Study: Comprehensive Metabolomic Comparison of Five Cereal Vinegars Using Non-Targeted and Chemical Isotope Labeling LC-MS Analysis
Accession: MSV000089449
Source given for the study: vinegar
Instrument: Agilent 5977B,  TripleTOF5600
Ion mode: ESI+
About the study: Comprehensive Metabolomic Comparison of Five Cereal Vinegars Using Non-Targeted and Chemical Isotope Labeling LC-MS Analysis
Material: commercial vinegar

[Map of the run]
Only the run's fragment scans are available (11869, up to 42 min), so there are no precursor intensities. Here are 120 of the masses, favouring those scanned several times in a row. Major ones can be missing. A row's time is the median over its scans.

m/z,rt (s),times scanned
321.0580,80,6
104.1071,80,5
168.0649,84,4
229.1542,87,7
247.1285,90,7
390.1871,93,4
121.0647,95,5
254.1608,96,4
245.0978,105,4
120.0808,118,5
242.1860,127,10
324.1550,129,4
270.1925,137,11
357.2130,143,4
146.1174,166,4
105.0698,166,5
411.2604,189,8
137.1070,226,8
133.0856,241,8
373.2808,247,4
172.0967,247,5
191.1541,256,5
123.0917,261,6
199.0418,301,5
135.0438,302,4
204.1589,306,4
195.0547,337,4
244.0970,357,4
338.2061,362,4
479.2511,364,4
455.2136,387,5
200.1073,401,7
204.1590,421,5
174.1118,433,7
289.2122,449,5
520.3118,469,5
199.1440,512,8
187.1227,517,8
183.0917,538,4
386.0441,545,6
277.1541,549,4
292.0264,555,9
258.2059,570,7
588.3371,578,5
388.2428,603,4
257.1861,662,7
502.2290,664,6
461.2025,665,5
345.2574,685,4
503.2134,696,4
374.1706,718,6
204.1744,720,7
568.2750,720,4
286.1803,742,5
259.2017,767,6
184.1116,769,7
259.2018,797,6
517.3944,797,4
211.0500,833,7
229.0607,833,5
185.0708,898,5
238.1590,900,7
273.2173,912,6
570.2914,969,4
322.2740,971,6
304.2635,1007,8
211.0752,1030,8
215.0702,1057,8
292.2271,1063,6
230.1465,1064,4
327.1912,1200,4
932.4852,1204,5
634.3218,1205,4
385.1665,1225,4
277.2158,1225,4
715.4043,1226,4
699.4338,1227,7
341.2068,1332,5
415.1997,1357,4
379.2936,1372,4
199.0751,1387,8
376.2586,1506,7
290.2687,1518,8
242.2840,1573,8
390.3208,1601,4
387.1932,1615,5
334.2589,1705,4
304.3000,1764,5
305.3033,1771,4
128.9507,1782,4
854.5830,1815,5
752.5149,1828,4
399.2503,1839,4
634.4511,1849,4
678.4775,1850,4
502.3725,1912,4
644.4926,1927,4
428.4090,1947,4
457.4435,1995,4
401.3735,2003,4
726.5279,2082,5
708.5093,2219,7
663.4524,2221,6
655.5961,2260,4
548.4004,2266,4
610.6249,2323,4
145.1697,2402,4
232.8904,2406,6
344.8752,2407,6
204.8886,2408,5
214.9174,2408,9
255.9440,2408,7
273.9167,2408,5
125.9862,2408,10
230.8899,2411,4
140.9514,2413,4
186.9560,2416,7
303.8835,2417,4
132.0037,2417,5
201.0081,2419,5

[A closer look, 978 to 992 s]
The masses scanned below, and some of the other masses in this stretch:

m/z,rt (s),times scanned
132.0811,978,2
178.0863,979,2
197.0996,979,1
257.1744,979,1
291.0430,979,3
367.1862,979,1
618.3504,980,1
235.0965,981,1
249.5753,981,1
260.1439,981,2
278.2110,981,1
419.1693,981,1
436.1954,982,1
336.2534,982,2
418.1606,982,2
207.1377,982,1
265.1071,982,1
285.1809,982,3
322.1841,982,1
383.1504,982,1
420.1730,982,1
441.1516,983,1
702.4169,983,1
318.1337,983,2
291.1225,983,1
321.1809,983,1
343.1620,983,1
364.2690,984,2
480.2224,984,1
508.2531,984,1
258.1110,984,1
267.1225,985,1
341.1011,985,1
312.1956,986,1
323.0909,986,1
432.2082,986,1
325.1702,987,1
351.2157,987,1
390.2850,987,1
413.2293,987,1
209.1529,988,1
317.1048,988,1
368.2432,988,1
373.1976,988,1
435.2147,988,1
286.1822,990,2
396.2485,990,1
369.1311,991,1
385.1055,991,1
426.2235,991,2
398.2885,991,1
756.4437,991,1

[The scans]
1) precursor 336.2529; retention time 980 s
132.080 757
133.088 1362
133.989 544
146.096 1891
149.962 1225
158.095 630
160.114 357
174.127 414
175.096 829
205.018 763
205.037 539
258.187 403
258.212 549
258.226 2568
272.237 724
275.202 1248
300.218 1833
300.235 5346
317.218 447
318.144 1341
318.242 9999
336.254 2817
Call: Losses from the precursor: H2O to 318.242. Small ions: 146.096 C10H12N+.

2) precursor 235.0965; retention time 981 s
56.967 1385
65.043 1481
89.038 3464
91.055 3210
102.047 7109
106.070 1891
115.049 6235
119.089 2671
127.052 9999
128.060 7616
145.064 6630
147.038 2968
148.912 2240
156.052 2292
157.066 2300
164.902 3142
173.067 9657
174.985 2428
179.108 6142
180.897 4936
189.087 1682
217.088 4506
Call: Ion C13H15O4+, likely [M+H]+ of C13H14O4; structure open. Much of the strong signal is not assigned to this ion.

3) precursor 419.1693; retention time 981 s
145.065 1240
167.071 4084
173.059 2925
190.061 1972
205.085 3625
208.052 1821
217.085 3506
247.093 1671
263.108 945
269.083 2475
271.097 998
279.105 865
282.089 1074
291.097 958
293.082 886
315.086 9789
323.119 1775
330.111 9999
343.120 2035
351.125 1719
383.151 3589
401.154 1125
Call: Likely syringaresinol, COc1cc(C2OCC3C(c4cc(OC)c(O)c(OC)c4)OCC23)cc(OC)c1O or a close isomer (C22H26O8, [M+H]+). Estimated probability 0.76.
Chance of each structure for C22H26O8 [M+H]+: syringaresinol, COc1cc(C2OCC3C(c4cc(OC)c(O)c(OC)c4)OCC23)cc(OC)c1O (0.32); something else (0.68)

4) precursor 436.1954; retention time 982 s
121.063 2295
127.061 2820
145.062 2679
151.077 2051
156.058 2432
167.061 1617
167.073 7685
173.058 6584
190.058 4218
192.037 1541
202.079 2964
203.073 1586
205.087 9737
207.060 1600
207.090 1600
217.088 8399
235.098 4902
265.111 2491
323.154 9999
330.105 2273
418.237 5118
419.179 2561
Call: Appears at about the same time as scan 3, and the two masses fit one molecule, C22H26O8, as [M+H]+ there and [M+NH4]+ here. That would make the ion C22H30NO8+.

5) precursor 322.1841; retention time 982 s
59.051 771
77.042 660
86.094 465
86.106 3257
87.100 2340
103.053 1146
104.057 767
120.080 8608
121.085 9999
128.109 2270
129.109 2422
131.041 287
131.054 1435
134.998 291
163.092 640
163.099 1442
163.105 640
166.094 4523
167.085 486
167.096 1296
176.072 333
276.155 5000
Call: [M+H]+ of C17H24N2O4; a weak lead is CC(=O)NC(Cc1ccccc1)C(=O)NC(CC(C)C)C(=O)O or something close to it. Estimated probability 0.51. Likely class: Carboxylic acids and derivatives. What was isolated is the M+1 isotope of that ion.

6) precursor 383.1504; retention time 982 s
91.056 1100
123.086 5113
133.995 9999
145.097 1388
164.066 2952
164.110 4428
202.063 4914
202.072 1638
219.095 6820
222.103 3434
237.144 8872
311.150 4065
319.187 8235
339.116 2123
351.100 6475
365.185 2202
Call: Best ion formula, uncertain: C22H23O6+. Another ion of the same compound would help confirm this.

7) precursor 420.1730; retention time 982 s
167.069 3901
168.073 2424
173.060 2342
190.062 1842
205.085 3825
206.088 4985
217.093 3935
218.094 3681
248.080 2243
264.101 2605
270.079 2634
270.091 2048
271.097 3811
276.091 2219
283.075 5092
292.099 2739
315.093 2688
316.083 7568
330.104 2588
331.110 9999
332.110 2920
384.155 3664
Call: Ion formula C22H27O8+; adduct and structure open. What was isolated is the M+1 isotope of that ion.

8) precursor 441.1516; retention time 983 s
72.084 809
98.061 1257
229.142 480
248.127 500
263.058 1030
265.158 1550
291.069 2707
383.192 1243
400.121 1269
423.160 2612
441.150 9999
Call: Comes out with scan 3, and together they fit one molecule, C22H26O8, as [M+H]+ there and [M+Na]+ here. That would make the ion C22H26NaO8+.

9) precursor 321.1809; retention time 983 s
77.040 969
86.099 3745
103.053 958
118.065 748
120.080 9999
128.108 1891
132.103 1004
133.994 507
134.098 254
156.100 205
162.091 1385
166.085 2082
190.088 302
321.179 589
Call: Ion C17H25N2O4+, likely [M+H]+ of C17H24N2O4; structure open. Estimated probability 0.97. Likely class: Carboxylic acids and derivatives.
Chance of each structure for C17H24N2O4 [M+H]+: CC(=O)NC(Cc1ccccc1)C(=O)NC(CC(C)C)C(=O)O (0.45); CC(=O)NC(CC(C)C)C(=O)NC(Cc1ccccc1)C(=O)O (0.09); something else (0.46)

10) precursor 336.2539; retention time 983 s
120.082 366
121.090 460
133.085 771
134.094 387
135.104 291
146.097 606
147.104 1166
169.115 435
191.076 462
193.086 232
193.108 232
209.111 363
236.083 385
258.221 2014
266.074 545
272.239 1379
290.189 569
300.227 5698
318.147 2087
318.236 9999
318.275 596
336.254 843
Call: Losses from the precursor: CH2O2 + H2O to 272.239. Small ions: 146.097 C10H12N+.

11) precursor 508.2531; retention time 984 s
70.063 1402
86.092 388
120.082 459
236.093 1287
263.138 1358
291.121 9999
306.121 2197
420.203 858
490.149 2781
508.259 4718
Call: Formula candidates: C26H38NO9+, score 0.16.

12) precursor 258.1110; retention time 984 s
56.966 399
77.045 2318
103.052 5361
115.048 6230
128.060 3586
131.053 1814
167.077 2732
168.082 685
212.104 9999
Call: Best ion formula, uncertain: C15H16NO3+. This scan alone may not settle the call. Much of the strong signal is not assigned to this ion.

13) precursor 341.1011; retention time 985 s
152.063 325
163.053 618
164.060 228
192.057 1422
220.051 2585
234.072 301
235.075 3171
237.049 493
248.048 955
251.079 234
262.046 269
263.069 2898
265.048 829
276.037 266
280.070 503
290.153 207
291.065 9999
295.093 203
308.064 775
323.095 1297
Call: Ion C19H17O6+, likely [M+H]+ of C19H16O6; structure open. Estimated probability 0.95.

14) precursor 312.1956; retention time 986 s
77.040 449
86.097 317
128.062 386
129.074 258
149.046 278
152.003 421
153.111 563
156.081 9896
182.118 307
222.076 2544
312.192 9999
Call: Formula candidates: C20H26NO2+, score 0.86. If right, neutral C20H25NO2, [M+H]+. Small ions: 156.081 C11H10N+.

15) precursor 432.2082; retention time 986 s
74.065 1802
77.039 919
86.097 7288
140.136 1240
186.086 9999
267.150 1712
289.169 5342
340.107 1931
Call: Small ions: 86.097 C5H12N+, 77.039 C6H5+. Often a marker: 86.097 (leucine or isoleucine immonium); isomers are possible.

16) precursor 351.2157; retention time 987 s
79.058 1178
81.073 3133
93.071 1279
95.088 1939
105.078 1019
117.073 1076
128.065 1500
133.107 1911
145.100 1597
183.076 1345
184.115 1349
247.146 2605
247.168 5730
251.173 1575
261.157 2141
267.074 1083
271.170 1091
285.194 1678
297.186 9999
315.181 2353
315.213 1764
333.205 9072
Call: Ion formula C20H31O5+; adduct and structure open. Estimated probability 0.97.

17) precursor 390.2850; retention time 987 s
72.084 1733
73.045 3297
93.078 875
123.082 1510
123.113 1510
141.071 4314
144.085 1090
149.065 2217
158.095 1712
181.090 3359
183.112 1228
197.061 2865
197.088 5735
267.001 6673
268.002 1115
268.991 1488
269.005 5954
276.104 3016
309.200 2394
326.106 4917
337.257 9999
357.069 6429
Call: Small ions: 141.071 C11H9+, 123.082 C8H11O+.

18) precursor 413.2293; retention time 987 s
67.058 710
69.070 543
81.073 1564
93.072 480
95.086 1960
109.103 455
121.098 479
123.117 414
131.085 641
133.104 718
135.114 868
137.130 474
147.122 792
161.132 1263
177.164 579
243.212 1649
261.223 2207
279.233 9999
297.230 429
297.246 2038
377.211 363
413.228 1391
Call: Small ions: 161.132 C12H17+, 95.086 C7H11+, 69.070 C5H9+.

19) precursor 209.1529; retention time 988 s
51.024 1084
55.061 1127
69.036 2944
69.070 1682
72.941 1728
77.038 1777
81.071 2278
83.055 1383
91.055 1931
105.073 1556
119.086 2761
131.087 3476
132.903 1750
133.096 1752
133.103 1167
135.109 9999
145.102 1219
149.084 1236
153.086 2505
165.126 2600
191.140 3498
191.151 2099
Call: Ion formula C13H21O2+; adduct and structure open. Much of the strong signal is not assigned to this ion.

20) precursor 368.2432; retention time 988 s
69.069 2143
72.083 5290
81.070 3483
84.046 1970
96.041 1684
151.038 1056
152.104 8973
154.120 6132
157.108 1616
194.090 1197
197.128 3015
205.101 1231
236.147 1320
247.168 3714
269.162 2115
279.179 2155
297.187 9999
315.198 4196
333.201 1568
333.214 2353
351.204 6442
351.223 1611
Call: Best ion formula, uncertain: C20H34NO5+.

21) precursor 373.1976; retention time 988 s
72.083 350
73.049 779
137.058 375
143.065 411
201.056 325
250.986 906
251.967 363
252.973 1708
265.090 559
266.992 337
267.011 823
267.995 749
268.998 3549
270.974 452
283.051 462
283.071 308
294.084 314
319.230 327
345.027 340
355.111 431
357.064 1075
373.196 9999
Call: Best ion formula, uncertain: C20H30NaO5+. Another ion of the same compound would help confirm this.

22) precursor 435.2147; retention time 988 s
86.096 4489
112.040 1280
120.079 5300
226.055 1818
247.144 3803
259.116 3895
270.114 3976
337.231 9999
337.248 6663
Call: Small ions: 112.040 C5H6NO2+, 86.096 C5H12N+. Often a marker: 86.096 (leucine or isoleucine immonium); isomers are possible.

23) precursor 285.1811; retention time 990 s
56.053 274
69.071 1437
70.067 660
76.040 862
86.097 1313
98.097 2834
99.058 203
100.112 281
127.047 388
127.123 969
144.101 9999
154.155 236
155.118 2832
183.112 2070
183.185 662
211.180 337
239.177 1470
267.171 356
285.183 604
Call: Ion C14H25N2O4+, likely [M+H]+ of C14H24N2O4; structure open. Estimated probability 0.86. Likely class: Carboxylic acids and derivatives.

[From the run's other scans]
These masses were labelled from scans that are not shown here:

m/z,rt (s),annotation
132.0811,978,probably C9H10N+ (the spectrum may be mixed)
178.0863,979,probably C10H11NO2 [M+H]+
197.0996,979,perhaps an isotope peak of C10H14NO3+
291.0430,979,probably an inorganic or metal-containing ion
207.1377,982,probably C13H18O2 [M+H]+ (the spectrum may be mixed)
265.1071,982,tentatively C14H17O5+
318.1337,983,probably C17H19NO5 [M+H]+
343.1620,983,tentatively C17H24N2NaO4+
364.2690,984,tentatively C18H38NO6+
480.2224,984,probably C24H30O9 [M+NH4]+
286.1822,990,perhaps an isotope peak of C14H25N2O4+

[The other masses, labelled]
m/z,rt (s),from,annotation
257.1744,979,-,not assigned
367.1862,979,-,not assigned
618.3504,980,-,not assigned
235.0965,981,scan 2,probably C13H14O4 [M+H]+ (the spectrum may be mixed)
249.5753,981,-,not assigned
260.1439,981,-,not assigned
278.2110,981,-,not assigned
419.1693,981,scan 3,"likely syringaresinol or an isomer, C22H26O8 [M+H]+"
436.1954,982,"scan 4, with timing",probably [M+NH4]+ of the molecule that gives 419.1693 (likely syringaresinol or an isomer)
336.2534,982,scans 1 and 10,not assigned
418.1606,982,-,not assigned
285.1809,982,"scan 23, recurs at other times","probably C14H24N2O4 [M+H]+ (perhaps background, or a peak's tail)"
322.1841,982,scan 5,perhaps an isotope peak of C17H25N2O4+
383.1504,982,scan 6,tentatively C22H23O6+
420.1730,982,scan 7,perhaps an isotope peak of C22H27O8+
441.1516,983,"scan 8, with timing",probably [M+Na]+ of the molecule that gives 419.1693 (likely syringaresinol or an isomer)
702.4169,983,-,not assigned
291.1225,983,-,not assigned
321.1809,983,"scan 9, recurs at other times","probably C17H24N2O4 [M+H]+ (perhaps background, or a peak's tail)"
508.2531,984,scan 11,not assigned
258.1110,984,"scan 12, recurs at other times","tentatively C15H16NO3+ (the spectrum may be mixed) (perhaps background, or a peak's tail)"
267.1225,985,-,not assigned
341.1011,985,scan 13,probably C19H16O6 [M+H]+
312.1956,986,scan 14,not assigned
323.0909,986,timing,probably [M+H-H2O]+ of the molecule that gives 341.1011 (C19H16O6)
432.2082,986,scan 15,not assigned
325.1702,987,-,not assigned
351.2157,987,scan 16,C20H31O5+
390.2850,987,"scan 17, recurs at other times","not assigned (perhaps background, or a peak's tail)"
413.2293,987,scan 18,not assigned
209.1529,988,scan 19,probably C13H21O2+ (the spectrum may be mixed)
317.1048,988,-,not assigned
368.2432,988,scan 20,tentatively C20H34NO5+
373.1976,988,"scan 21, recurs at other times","tentatively C20H30NaO5+ (perhaps background, or a peak's tail)"
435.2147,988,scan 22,not assigned
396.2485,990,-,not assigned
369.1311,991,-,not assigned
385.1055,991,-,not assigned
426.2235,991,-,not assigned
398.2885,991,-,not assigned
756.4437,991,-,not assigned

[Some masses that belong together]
- At 981 s, 3 masses probably come from one molecule, likely syringaresinol or an isomer (C22H26O8): 419.1693 [M+H]+, 441.1516 [M+Na]+ and 436.1954 [M+NH4]+.
- At 985 s, 2 masses probably come from one molecule, C19H16O6: 341.1011 [M+H]+ and 323.0909 [M+H-H2O]+.